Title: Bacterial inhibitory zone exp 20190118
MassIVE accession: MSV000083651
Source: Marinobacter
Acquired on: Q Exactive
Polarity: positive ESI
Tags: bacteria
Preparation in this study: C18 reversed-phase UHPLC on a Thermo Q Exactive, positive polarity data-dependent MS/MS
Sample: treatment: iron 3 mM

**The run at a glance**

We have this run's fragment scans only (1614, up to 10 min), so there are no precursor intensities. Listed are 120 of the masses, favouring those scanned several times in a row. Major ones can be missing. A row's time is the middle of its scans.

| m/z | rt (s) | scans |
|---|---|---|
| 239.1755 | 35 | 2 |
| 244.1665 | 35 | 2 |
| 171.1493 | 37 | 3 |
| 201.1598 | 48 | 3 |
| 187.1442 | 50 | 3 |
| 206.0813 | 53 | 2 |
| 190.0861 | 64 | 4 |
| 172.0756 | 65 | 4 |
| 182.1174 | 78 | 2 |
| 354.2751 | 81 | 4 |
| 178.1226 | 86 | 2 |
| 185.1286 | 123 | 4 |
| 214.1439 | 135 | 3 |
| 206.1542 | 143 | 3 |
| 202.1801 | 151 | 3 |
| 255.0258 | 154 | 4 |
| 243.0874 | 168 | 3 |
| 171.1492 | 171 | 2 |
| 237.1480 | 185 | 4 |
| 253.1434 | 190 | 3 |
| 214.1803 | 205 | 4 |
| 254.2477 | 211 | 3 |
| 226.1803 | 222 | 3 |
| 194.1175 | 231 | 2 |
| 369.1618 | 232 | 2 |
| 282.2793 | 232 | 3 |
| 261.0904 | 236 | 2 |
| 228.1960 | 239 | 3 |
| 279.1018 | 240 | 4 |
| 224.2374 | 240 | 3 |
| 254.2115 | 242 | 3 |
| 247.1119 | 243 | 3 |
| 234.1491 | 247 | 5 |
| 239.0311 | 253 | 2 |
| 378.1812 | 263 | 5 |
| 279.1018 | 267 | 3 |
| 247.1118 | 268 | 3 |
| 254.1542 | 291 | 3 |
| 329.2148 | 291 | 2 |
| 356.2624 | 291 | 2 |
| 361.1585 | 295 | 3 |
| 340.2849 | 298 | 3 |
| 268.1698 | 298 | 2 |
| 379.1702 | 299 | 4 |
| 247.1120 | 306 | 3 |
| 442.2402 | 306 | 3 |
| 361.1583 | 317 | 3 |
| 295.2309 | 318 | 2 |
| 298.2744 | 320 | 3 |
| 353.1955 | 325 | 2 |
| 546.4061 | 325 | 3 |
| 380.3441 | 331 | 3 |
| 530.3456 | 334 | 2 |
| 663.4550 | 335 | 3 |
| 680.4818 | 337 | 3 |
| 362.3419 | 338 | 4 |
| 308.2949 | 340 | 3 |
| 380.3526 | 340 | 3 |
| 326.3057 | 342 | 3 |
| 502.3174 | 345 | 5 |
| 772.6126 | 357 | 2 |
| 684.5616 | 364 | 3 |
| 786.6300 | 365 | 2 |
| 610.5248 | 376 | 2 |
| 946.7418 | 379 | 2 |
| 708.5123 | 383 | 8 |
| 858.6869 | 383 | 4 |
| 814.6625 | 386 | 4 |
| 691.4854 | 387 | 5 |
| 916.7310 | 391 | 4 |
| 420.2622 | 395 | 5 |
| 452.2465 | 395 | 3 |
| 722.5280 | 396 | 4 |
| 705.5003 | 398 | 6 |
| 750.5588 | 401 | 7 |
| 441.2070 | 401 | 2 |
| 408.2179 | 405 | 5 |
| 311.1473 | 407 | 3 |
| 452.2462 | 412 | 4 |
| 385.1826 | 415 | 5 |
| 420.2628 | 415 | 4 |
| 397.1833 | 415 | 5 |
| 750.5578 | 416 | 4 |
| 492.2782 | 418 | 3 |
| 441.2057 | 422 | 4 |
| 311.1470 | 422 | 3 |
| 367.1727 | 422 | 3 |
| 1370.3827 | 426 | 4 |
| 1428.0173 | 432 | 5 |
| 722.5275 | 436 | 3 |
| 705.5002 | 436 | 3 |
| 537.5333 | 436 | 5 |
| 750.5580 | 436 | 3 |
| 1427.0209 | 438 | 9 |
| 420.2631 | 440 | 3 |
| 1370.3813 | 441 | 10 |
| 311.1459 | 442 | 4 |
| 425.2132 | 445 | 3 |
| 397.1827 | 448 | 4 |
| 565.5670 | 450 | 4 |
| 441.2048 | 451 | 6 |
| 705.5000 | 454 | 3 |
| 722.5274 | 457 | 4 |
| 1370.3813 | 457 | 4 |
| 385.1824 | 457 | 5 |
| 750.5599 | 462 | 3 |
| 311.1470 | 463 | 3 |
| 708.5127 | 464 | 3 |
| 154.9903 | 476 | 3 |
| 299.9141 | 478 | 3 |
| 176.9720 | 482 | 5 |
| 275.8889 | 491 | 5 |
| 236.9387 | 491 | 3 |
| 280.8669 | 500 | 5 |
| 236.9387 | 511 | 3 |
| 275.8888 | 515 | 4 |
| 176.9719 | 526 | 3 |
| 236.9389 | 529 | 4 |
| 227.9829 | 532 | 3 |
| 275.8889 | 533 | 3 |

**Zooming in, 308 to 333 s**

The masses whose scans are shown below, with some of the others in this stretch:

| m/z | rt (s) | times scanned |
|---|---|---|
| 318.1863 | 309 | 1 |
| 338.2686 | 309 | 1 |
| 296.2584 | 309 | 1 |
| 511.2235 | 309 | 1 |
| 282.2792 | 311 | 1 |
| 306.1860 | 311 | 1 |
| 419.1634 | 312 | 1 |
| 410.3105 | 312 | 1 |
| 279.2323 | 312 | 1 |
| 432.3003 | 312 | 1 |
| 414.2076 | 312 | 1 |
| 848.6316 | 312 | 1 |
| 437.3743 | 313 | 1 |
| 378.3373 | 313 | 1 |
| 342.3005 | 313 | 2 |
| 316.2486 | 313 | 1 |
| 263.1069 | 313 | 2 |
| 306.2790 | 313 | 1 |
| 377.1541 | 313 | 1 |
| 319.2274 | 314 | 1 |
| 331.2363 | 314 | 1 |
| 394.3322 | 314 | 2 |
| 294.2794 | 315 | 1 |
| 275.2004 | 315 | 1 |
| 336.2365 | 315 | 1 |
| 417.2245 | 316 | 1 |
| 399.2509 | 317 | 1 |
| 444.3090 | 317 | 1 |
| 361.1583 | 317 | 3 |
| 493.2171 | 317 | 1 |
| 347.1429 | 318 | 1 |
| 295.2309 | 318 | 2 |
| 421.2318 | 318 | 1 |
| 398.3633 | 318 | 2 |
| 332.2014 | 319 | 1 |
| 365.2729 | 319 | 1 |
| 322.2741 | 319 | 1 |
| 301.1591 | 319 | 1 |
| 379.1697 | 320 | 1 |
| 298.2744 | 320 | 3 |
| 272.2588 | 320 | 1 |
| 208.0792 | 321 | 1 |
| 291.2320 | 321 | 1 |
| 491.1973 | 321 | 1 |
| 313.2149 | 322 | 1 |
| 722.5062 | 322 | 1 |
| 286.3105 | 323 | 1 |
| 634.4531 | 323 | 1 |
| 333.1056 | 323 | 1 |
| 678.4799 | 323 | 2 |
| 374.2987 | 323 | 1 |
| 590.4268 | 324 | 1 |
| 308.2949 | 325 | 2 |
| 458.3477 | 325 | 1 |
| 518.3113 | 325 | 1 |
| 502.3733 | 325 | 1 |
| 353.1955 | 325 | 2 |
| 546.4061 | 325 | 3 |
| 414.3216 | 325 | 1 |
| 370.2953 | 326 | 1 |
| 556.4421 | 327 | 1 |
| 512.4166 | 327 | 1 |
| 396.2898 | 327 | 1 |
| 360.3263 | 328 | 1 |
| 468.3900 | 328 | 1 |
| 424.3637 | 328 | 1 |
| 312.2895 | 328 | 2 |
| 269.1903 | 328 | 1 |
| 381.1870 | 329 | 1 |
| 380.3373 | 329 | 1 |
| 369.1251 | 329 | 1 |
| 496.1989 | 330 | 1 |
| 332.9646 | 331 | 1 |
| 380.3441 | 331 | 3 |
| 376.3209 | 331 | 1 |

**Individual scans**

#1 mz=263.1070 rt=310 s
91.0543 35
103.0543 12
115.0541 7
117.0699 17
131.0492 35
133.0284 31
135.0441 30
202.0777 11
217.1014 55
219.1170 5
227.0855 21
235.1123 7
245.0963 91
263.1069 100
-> Composition C18H15O2+; not identified further. (p = 1.00).
Fragment ions: 263.1069 C18H15O2+ precursor; 245.0963 C18H13O+; 235.1123 C17H15O+; 227.0855 C18H11+; 219.1170 C17H15+; 217.1014 C17H13+; 202.0777 C16H10+•; 135.0441 C8H7O2+; 133.0284 C8H5O2+; 131.0492 C9H7O+; 117.0699 C9H9+; 115.0541 C9H7+; 103.0543 C8H7+; 91.0543 C7H7+

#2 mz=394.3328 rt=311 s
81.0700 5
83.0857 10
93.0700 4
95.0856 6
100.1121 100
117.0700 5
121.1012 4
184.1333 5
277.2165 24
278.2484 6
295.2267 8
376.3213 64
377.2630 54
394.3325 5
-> Likely formula C24H43NO3 ([M+H]+, ion C24H44NO3+). (p = 0.95).
Fragment ions: 394.3325 C24H44NO3+ precursor; 376.3213 C24H42NO2+; 295.2267 C18H31O3+; 278.2484 C18H32NO+; 277.2165 C18H29O2+; 184.1333 C10H18NO2+; 117.0700 C9H9+; 100.1121 C6H14N+; 95.0856 C7H11+; 93.0700 C7H9+; 83.0857 C6H11+; 81.0700 C6H9+

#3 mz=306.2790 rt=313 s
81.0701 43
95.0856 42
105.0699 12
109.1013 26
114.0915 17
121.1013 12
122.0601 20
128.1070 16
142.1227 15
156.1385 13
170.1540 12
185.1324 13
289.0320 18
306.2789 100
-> Composition C20H36NO+; not identified further. (p = 0.98).
Fragment ions: 306.2789 C20H36NO+ precursor; 170.1540 C10H20NO+; 156.1385 C9H18NO+; 142.1227 C8H16NO+; 128.1070 C7H14NO+; 122.0601 C7H8NO+; 121.1013 C9H13+; 114.0915 C6H12NO+; 109.1013 C8H13+; 105.0699 C8H9+; 95.0856 C7H11+; 81.0701 C6H9+

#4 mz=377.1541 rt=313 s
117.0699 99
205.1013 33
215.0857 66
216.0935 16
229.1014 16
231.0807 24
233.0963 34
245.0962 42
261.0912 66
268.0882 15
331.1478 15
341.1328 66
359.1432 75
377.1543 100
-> Composition C27H21O2+; not identified further. (p = 0.97).
Fragment ions: 377.1543 C27H21O2+ precursor; 359.1432 C27H19O+; 341.1328 C27H17+; 331.1478 C26H19+; 268.0882 C20H12O+•; 261.0912 C18H13O2+; 245.0962 C18H13O+; 233.0963 C17H13O+; 231.0807 C17H11O+; 229.1014 C18H13+; 216.0935 C17H12+•; 215.0857 C17H11+; 205.1013 C16H13+; 117.0699 C9H9+

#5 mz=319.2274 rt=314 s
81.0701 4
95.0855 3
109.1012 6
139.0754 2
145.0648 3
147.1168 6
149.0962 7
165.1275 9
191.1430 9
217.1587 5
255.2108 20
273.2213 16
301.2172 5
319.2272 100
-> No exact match. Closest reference: 7-hydroxy-1,4a-dimethyl-9-oxo-7-propan-2-yl-2,3,4,4b,5,6,10,10a-octahydrophenanthrene-1-carboxylic acid, CC(C)C1(O)C=C2C(=O)CC3C(C)(C(=O)O)CCCC3(C)C2CC1 ([M+H-H2O]+ 317.2111), shifted by +2.0157 (+H2). That gives C20H31O3+. Treat the relationship as a lead only.
Fragment ions: 319.2272 C20H31O3+ precursor; 301.2172 C20H29O2+; 273.2213 C19H29O+; 255.2108 C19H27+; 217.1587 C15H21O+; 191.1430 C13H19O+; 165.1275 C11H17O+; 149.0962 C10H13O+; 147.1168 C11H15+; 139.0754 C8H11O2+; 109.1012 C8H13+; 95.0855 C7H11+; 81.0701 C6H9+

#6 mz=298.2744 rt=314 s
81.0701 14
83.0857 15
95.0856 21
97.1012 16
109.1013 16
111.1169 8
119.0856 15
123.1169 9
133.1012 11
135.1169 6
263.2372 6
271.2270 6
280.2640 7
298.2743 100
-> Composition C18H36NO2+; not identified further. (p = 1.00). Likely class: Fatty Acyls.
Fragment ions: 298.2743 C18H36NO2+ precursor; 280.2640 C18H34NO+; 263.2372 C18H31O+; 135.1169 C10H15+; 133.1012 C10H13+; 123.1169 C9H15+; 119.0856 C9H11+; 111.1169 C8H15+; 109.1013 C8H13+; 97.1012 C7H13+; 95.0856 C7H11+; 83.0857 C6H11+; 81.0701 C6H9+

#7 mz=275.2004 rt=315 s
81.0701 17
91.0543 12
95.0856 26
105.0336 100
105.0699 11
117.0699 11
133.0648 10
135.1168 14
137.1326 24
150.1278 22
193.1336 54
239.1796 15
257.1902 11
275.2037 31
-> Composition C18H27O2+; not identified further. (p = 0.99).
Fragment ions: 275.2037 C18H27O2+ precursor; 257.1902 C18H25O+; 239.1796 C18H23+; 137.1326 C10H17+; 135.1168 C10H15+; 133.0648 C9H9O+; 117.0699 C9H9+; 105.0699 C8H9+; 105.0336 C7H5O+; 95.0856 C7H11+; 91.0543 C7H7+; 81.0701 C6H9+

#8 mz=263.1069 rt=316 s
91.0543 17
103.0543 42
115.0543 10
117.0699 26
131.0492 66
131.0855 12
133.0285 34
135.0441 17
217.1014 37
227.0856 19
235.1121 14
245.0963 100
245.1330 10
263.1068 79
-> Composition C18H15O2+; not identified further. (p = 1.00).
Fragment ions: 263.1068 C18H15O2+ precursor; 245.0963 C18H13O+; 235.1121 C17H15O+; 227.0856 C18H11+; 217.1014 C17H13+; 135.0441 C8H7O2+; 133.0285 C8H5O2+; 131.0855 C10H11+; 131.0492 C9H7O+; 117.0699 C9H9+; 115.0543 C9H7+; 103.0543 C8H7+; 91.0543 C7H7+

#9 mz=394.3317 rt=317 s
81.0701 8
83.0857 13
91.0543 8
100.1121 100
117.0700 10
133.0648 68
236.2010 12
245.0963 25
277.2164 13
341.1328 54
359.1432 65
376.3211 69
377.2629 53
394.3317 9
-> Likely formula C24H43NO3 ([M+H]+, ion C24H44NO3+). (p = 0.86).
Fragment ions: 394.3317 C24H44NO3+ precursor; 376.3211 C24H42NO2+; 277.2164 C18H29O2+; 236.2010 C15H26NO+; 133.0648 C9H9O+; 117.0700 C9H9+; 100.1121 C6H14N+; 91.0543 C7H7+; 83.0857 C6H11+; 81.0701 C6H9+

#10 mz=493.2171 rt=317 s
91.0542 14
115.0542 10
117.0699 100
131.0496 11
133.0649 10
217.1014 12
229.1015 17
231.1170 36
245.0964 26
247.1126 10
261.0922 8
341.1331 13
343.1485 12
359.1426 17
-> Ranked ion formulas (unconfirmed): C36H29O2+, score 0.59. Under C36H29O2+: peaks explained: 359.1426 C27H19O+, 343.1485 C27H19+, 341.1331 C27H17+, 247.1126 C18H15O+, 245.0964 C18H13O+, 231.1170 C18H15+, 229.1015 C18H13+, 217.1014 C17H13+, 133.0649 C9H9O+, 131.0496 C9H7O+, 117.0699 C9H9+, 115.0542 C9H7+, 91.0542 C7H7+. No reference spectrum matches.

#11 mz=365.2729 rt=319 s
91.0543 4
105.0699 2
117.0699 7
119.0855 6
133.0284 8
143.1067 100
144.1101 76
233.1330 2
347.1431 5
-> By mass alone: 143.1067 C8H15O2+, 119.0855 C9H11+, 117.0699 C9H9+. No formula scored well. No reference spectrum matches.

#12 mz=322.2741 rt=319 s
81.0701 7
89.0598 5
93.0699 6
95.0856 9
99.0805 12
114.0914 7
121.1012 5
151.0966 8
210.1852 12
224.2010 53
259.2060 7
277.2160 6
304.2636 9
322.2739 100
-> Composition C20H36NO2+; not identified further. (p = 1.00).
Fragment ions: 322.2739 C20H36NO2+ precursor; 304.2636 C20H34NO+; 277.2160 C18H29O2+; 259.2060 C18H27O+; 224.2010 C14H26NO+; 210.1852 C13H24NO+; 121.1012 C9H13+; 114.0914 C6H12NO+; 99.0805 C6H11O+; 95.0856 C7H11+; 93.0699 C7H9+; 81.0701 C6H9+

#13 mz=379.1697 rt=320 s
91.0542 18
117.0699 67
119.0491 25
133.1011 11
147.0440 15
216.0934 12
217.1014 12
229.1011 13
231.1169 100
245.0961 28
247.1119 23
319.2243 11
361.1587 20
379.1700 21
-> Best ion formula, uncertain: C27H23O2+. Another ion of the same compound would help confirm this. (p = 0.67).
Fragment ions: 379.1700 C27H23O2+ precursor; 361.1587 C27H21O+; 247.1119 C18H15O+; 245.0961 C18H13O+; 231.1169 C18H15+; 229.1011 C18H13+; 217.1014 C17H13+; 216.0934 C17H12+•; 147.0440 C9H7O2+; 133.1011 C10H13+; 119.0491 C8H7O+; 117.0699 C9H9+; 91.0542 C7H7+

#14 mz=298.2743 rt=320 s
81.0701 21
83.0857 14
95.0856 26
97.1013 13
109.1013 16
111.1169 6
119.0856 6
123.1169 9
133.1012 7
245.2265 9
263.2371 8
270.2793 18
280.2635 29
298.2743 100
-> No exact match. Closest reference: FA 18:2 ([M+H]+ 281.2475), shifted by +17.0265 (+H3N). That gives C18H36NO2+. Treat the relationship as a lead only.
Fragment ions: 298.2743 C18H36NO2+ precursor; 280.2635 C18H34NO+; 263.2371 C18H31O+; 245.2265 C18H29+; 133.1012 C10H13+; 123.1169 C9H15+; 119.0856 C9H11+; 111.1169 C8H15+; 109.1013 C8H13+; 97.1013 C7H13+; 95.0856 C7H11+; 83.0857 C6H11+; 81.0701 C6H9+

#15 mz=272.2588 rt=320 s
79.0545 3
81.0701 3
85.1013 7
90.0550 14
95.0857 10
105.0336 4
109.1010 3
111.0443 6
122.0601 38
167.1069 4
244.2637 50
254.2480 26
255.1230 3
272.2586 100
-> Composition C16H34NO2+; not identified further. (p = 1.00).
Fragment ions: 272.2586 C16H34NO2+ precursor; 254.2480 C16H32NO+; 244.2637 C15H34NO+; 109.1010 C8H13+; 95.0857 C7H11+; 90.0550 C3H8NO2+; 85.1013 C6H13+; 81.0701 C6H9+; 79.0545 C6H7+

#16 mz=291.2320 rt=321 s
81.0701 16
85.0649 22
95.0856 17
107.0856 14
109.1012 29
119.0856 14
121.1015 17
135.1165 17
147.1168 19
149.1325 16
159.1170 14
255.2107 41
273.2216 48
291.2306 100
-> Composition C19H31O2+; not identified further. Possibly formed in the source. (p = 1.00).
Fragment ions: 291.2306 C19H31O2+ precursor; 273.2216 C19H29O+; 255.2107 C19H27+; 159.1170 C12H15+; 149.1325 C11H17+; 147.1168 C11H15+; 135.1165 C10H15+; 121.1015 C9H13+; 119.0856 C9H11+; 109.1012 C8H13+; 107.0856 C8H11+; 95.0856 C7H11+; 85.0649 C5H9O+; 81.0701 C6H9+

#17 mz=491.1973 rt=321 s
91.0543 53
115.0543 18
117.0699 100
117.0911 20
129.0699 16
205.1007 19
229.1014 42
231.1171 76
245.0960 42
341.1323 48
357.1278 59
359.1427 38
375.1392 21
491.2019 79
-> By mass alone: 129.0699 C10H9+, 117.0911 C6H13O2+, 117.0699 C9H9+, 115.0543 C9H7+, 91.0543 C7H7+. Possible markers: 91.0543 (benzyl or tropylium). Ranked ion formulas (unconfirmed): C31H27N2O4+, score 0.15. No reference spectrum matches.

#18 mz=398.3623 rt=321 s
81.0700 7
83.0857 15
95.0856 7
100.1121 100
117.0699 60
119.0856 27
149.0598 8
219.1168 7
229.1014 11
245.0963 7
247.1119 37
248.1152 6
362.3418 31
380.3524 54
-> Likely formula C24H47NO3 ([M+H]+, ion C24H48NO3+). (p = 0.97).
Fragment ions: 380.3524 C24H46NO2+; 362.3418 C24H44NO+; 119.0856 C9H11+; 117.0699 C9H9+; 100.1121 C6H14N+; 95.0856 C7H11+; 83.0857 C6H11+; 81.0700 C6H9+

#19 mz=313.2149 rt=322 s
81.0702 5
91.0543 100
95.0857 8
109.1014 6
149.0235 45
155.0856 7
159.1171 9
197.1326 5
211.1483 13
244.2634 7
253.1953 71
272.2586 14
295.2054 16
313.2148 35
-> Best ion formula, uncertain: C19H30NaO2+. Another ion of the same compound would help confirm this. (p = 0.83).
Fragment ions: 313.2148 C19H30NaO2+ precursor; 253.1953 C19H25+; 211.1483 C16H19+; 159.1171 C12H15+; 155.0856 C12H11+; 109.1014 C8H13+; 95.0857 C7H11+; 91.0543 C7H7+; 81.0702 C6H9+

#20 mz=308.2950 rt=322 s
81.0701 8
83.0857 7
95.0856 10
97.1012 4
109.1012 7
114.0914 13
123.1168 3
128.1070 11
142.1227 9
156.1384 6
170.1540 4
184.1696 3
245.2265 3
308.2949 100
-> Likely formula C20H37NO ([M+H]+, ion C20H38NO+). (p = 0.78).
Fragment ions: 308.2949 C20H38NO+ precursor; 245.2265 C18H29+; 184.1696 C11H22NO+; 170.1540 C10H20NO+; 156.1384 C9H18NO+; 142.1227 C8H16NO+; 128.1070 C7H14NO+; 123.1168 C9H15+; 114.0914 C6H12NO+; 109.1012 C8H13+; 97.1012 C7H13+; 95.0856 C7H11+; 83.0857 C6H11+; 81.0701 C6H9+

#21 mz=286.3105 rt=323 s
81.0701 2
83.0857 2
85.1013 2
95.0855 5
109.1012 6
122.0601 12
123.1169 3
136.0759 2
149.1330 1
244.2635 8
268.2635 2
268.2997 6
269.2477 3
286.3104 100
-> Likely formula C18H39NO ([M+H]+, ion C18H40NO+). (p = 0.86).
Fragment ions: 286.3104 C18H40NO+ precursor; 268.2997 C18H38N+; 244.2635 C15H34NO+; 123.1169 C9H15+; 109.1012 C8H13+; 95.0855 C7H11+; 85.1013 C6H13+; 83.0857 C6H11+; 81.0701 C6H9+

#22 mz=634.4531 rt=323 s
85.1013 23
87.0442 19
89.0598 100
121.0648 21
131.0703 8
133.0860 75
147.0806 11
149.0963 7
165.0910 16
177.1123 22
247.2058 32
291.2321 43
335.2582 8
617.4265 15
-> Nonoxynol-9, C33H60O10, [M+NH4]+, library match (level 2). SMILES C(COCCOCCOCCOCCOCCOCCOCCOc1ccc(CCCCCCCCC)cc1)OCCO A positional isomer or stereoisomer could give the same spectrum.
Fragment ions: 617.4265 C33H61O10+; 335.2582 C21H35O3+ (piece *CCOCCOCCOc1ccc(CCCCCCCCC)cc1); 291.2321 C19H31O2+ (piece *CCOCCOc1ccc(CCCCCCCCC)cc1); 247.2058 C17H27O+ (piece *CCOc1ccc(CCCCCCCCC)cc1); 177.1123 C8H17O4+ (piece *CCOCCOCCOCCO); 165.0910 C10H13O2+; 149.0963 C10H13O+; 147.0806 C10H11O+; 133.0860 C6H13O3+ (piece *CCOCCOCCO); 131.0703 C6H11O3+; 121.0648 C8H9O+; 89.0598 C4H9O2+ (piece *CCOCCO); 87.0442 C4H7O2+; 85.1013 C6H13+ (piece *CCCCCC)

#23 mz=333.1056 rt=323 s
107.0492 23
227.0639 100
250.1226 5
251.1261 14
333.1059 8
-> Likely formula C20H16N2OS ([M+H]+, ion C20H17N2OS+). (p = 0.96).
Chance of each structure for C20H16N2OS [M+H]+: 2-[[4-(1,3-benzothiazol-2-yl)anilino]methyl]phenol, Oc1ccccc1CNc1ccc(-c2nc3ccccc3s2)cc1 0.09; Oc1ccccc1CNc1ccccc1-c1nc2ccccc2s1 (in silico) 0.06; something else 0.85
Fragment ions: 333.1059 C20H17N2OS+ precursor; 227.0639 C13H11N2S+; 107.0492 C7H7O+

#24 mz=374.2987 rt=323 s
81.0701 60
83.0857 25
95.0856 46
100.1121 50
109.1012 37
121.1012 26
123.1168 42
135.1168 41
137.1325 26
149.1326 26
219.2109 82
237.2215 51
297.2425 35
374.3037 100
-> By mass alone: 149.1326 C11H17+, 137.1325 C10H17+, 135.1168 C10H15+, 123.1168 C9H15+, 121.1012 C9H13+, 109.1012 C8H13+, 100.1121 C6H14N+, 95.0856 C7H11+, 83.0857 C6H11+, 81.0701 C6H9+. No formula scored well. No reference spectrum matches.

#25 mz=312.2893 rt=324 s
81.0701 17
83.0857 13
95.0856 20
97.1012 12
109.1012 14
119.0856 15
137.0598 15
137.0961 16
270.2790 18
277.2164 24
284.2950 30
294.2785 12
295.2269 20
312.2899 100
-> Best ion formula, uncertain: C19H38NO2+. (p = 0.66).
Fragment ions: 312.2899 C19H38NO2+ precursor; 294.2785 C19H36NO+; 284.2950 C18H38NO+; 270.2790 C17H36NO+; 137.0961 C9H13O+; 119.0856 C9H11+; 109.1012 C8H13+; 97.1012 C7H13+; 95.0856 C7H11+; 83.0857 C6H11+; 81.0701 C6H9+

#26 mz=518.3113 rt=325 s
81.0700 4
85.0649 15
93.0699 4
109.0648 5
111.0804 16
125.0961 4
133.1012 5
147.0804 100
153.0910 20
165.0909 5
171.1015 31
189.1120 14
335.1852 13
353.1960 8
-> Likely formula C29H40O7 ([M+NH4]+, ion C29H44NO7+). (p = 0.95).
Fragment ions: 353.1960 C19H29O6+; 335.1852 C19H27O5+; 189.1120 C9H17O4+; 171.1015 C9H15O3+; 165.0909 C10H13O2+; 153.0910 C9H13O2+; 147.0804 C10H11O+; 133.1012 C10H13+; 125.0961 C8H13O+; 111.0804 C7H11O+; 109.0648 C7H9O+; 93.0699 C7H9+; 85.0649 C5H9O+

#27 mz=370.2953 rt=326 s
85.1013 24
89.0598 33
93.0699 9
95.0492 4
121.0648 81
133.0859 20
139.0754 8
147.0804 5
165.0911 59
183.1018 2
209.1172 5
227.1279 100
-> Likely formula C21H36O4 ([M+NH4]+, ion C21H40NO4+). (p = 0.99).
Chance of each structure for C21H36O4 [M+NH4]+: CCCCCCC(C)(C)c1ccc(OCCOCCOCCO)cc1 0.29; something else 0.71
Fragment ions: 227.1279 C12H19O4+; 165.0911 C10H13O2+; 147.0804 C10H11O+; 139.0754 C8H11O2+; 121.0648 C8H9O+; 93.0699 C7H9+; 85.1013 C6H13+

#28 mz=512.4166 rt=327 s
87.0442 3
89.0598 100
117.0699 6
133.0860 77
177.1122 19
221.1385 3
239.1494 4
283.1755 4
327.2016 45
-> Likely formula C26H54O8 ([M+NH4]+, ion C26H58NO8+). (p = 0.96). Likely class: Organooxygen compounds.
Fragment ions: 327.2016 C14H31O8+; 177.1122 C8H17O4+; 133.0860 C6H13O3+; 117.0699 C9H9+; 89.0598 C4H9O2+

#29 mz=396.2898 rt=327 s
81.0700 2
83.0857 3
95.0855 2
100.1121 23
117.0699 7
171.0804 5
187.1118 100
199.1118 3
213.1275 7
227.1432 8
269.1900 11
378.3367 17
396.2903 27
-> Likely formula C26H37NO2 ([M+H]+, ion C26H38NO2+). (p = 0.95). Likely class: Prenol lipids.
Chance of each structure for C26H37NO2 [M+H]+: CC(C)c1ccc2c(c1)C(=O)CC1C(C)(C(=O)NC3CCCCC3)CCCC21C (in silico) 0.09; CC(C)c1ccc2c(c1)C(=O)CC1C(C)(C(=O)N3CCCCCC3)CCCC21C (in silico) 0.03; something else 0.88
Fragment ions: 396.2903 C26H38NO2+ precursor; 269.1900 C19H25O+; 227.1432 C16H19O+; 213.1275 C15H17O+; 187.1118 C13H15O+; 171.0804 C12H11O+; 117.0699 C9H9+; 100.1121 C6H14N+

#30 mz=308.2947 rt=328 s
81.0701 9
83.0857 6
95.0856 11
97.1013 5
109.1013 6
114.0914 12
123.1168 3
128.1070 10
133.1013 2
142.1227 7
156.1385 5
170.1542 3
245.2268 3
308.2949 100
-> Likely formula C20H37NO ([M+H]+, ion C20H38NO+). (p = 0.78).
Fragment ions: 308.2949 C20H38NO+ precursor; 245.2268 C18H29+; 170.1542 C10H20NO+; 156.1385 C9H18NO+; 142.1227 C8H16NO+; 133.1013 C10H13+; 128.1070 C7H14NO+; 123.1168 C9H15+; 114.0914 C6H12NO+; 109.1013 C8H13+; 97.1013 C7H13+; 95.0856 C7H11+; 83.0857 C6H11+; 81.0701 C6H9+

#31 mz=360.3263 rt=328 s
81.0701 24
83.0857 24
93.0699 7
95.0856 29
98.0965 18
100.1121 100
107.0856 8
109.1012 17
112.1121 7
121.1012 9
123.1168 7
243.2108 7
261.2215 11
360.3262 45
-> Likely formula C24H41NO ([M+H]+, ion C24H42NO+). (p = 0.88).
Fragment ions: 360.3262 C24H42NO+ precursor; 261.2215 C18H29O+; 243.2108 C18H27+; 123.1168 C9H15+; 121.1012 C9H13+; 112.1121 C7H14N+; 109.1012 C8H13+; 107.0856 C8H11+; 100.1121 C6H14N+; 98.0965 C6H12N+; 95.0856 C7H11+; 93.0699 C7H9+; 83.0857 C6H11+; 81.0701 C6H9+

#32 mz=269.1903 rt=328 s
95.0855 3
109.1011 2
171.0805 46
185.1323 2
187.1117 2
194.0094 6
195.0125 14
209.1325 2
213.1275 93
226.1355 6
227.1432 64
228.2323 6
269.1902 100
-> Composition C19H25O+; not identified further. Possibly formed in the source. (p = 1.00).
Fragment ions: 269.1902 C19H25O+ precursor; 227.1432 C16H19O+; 213.1275 C15H17O+; 171.0805 C12H11O+

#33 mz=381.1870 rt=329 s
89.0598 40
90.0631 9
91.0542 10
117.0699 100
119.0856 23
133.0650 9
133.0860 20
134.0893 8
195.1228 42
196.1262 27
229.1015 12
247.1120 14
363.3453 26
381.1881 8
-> By mass alone: 133.0860 C6H13O3+, 119.0856 C9H11+, 117.0699 C9H9+, 91.0542 C7H7+, 89.0598 C4H9O2+. Possible markers: 133.0860 (polyethylene glycol unit), 89.0598 (polyethylene glycol unit). No formula scored well. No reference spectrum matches.

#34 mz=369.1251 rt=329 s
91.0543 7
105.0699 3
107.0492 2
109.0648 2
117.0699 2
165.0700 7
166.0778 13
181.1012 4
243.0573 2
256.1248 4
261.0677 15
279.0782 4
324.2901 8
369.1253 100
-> Likely formula C21H21O4P ([M+H]+, ion C21H22O4P+). (p = 1.00).
Fragment ions: 369.1253 C21H22O4P+ precursor; 279.0782 C14H16O4P+; 261.0677 C14H14O3P+; 256.1248 C20H16+•; 181.1012 C14H13+; 166.0778 C13H10+•; 165.0700 C13H9+; 117.0699 C9H9+; 109.0648 C7H9O+; 107.0492 C7H7O+; 105.0699 C8H9+; 91.0543 C7H7+

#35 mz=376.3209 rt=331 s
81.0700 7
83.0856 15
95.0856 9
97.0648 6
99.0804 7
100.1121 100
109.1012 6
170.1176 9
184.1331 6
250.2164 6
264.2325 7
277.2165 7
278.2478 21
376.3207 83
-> Best ion formula, uncertain: C24H42NO2+. (p = 0.62).
Fragment ions: 376.3207 C24H42NO2+ precursor; 278.2478 C18H32NO+; 277.2165 C18H29O2+; 264.2325 C17H30NO+; 250.2164 C16H28NO+; 184.1331 C10H18NO2+; 170.1176 C9H16NO2+; 109.1012 C8H13+; 100.1121 C6H14N+; 99.0804 C6H11O+; 97.0648 C6H9O+; 95.0856 C7H11+; 83.0856 C6H11+; 81.0700 C6H9+

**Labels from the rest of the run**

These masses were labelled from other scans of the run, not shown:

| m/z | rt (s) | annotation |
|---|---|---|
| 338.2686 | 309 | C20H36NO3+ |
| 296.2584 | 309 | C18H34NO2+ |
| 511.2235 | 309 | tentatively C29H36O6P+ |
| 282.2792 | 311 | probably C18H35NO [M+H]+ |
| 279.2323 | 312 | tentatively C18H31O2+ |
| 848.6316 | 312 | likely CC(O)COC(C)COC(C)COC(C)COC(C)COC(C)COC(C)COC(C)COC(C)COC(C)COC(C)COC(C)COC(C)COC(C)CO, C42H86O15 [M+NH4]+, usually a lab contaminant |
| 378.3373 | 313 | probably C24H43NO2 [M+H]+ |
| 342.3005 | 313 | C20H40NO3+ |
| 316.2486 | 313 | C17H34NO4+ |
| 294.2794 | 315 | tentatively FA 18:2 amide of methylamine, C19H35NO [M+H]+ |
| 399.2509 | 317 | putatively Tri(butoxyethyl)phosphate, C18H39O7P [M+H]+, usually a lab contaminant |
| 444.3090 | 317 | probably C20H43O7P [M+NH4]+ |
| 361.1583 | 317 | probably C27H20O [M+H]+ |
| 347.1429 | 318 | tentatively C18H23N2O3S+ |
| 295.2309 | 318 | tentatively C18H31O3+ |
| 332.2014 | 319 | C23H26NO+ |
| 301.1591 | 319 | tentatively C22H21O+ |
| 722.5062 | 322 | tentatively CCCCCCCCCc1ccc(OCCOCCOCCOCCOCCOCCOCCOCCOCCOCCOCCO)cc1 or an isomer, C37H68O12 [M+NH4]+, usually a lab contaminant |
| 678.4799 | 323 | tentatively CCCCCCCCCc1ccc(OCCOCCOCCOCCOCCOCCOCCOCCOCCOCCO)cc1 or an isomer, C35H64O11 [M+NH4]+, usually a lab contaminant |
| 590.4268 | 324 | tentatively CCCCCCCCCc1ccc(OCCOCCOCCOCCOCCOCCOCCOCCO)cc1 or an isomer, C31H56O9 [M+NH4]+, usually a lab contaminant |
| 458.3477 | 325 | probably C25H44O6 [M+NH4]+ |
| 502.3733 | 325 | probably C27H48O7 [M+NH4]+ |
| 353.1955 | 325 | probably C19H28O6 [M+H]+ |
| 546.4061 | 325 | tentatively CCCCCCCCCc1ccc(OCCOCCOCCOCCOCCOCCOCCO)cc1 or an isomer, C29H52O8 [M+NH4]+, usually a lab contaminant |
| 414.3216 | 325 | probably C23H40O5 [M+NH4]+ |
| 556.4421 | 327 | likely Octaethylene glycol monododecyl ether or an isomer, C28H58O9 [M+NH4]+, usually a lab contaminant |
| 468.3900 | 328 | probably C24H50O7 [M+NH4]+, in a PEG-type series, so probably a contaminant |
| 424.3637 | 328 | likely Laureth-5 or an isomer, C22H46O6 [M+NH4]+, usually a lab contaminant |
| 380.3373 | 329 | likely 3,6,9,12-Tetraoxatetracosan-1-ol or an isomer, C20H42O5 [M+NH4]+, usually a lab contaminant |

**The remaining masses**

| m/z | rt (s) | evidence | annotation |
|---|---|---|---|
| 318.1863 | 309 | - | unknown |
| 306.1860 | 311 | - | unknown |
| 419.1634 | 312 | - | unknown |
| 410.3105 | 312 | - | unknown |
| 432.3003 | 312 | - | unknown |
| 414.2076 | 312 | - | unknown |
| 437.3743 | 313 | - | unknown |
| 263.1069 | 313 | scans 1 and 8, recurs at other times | C18H15O2+ (perhaps background, or a peak's tail) |
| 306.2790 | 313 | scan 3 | C20H36NO+ |
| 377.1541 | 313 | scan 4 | C27H21O2+ |
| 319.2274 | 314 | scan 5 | C20H31O3+ |
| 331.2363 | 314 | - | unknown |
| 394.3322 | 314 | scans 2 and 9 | probably C24H43NO3 [M+H]+ |
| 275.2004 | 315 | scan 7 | C18H27O2+ |
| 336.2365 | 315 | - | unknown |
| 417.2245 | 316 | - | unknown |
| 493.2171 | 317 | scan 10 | unknown |
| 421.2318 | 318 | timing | probably [M+Na]+ of the molecule that gives 399.2509 (putatively Tri(butoxyethyl)phosphate), usually a lab contaminant |
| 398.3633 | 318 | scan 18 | probably C24H47NO3 [M+H]+ |
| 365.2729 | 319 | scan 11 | unknown |
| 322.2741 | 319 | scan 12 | C20H36NO2+ |
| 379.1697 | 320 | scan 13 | tentatively C27H23O2+ |
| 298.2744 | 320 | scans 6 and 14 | C18H36NO2+ |
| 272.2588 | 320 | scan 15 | C16H34NO2+ |
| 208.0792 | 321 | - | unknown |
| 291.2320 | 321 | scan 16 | C19H31O2+ |
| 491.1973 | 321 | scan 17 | unknown |
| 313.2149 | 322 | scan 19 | tentatively C19H30NaO2+ |
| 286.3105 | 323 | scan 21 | probably C18H39NO [M+H]+ |
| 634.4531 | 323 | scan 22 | putatively Nonoxynol-9, C33H60O10 [M+NH4]+, usually a lab contaminant |
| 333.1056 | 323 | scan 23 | probably C20H16N2OS [M+H]+ |
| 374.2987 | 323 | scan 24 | unknown |
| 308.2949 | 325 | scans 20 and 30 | probably C20H37NO [M+H]+ |
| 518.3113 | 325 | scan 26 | probably C29H40O7 [M+NH4]+ |
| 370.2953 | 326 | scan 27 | probably C21H36O4 [M+NH4]+ |
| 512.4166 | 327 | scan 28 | probably C26H54O8 [M+NH4]+, in a PEG-type series, so probably a contaminant |
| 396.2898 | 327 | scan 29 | probably C26H37NO2 [M+H]+ |
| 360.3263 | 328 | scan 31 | probably C24H41NO [M+H]+ |
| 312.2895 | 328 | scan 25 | tentatively C19H38NO2+ |
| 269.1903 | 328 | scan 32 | C19H25O+ |
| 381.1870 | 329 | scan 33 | unknown |
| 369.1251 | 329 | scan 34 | probably C21H21O4P [M+H]+ |
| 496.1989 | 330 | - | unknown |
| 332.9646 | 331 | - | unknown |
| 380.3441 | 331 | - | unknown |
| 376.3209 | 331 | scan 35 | tentatively C24H42NO2+ |

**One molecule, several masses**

- At 317 s, 2 masses probably come from one molecule, putatively Tri(butoxyethyl)phosphate (C18H39O7P), usually a lab contaminant: 399.2509 [M+H]+ and 421.2318 [M+Na]+.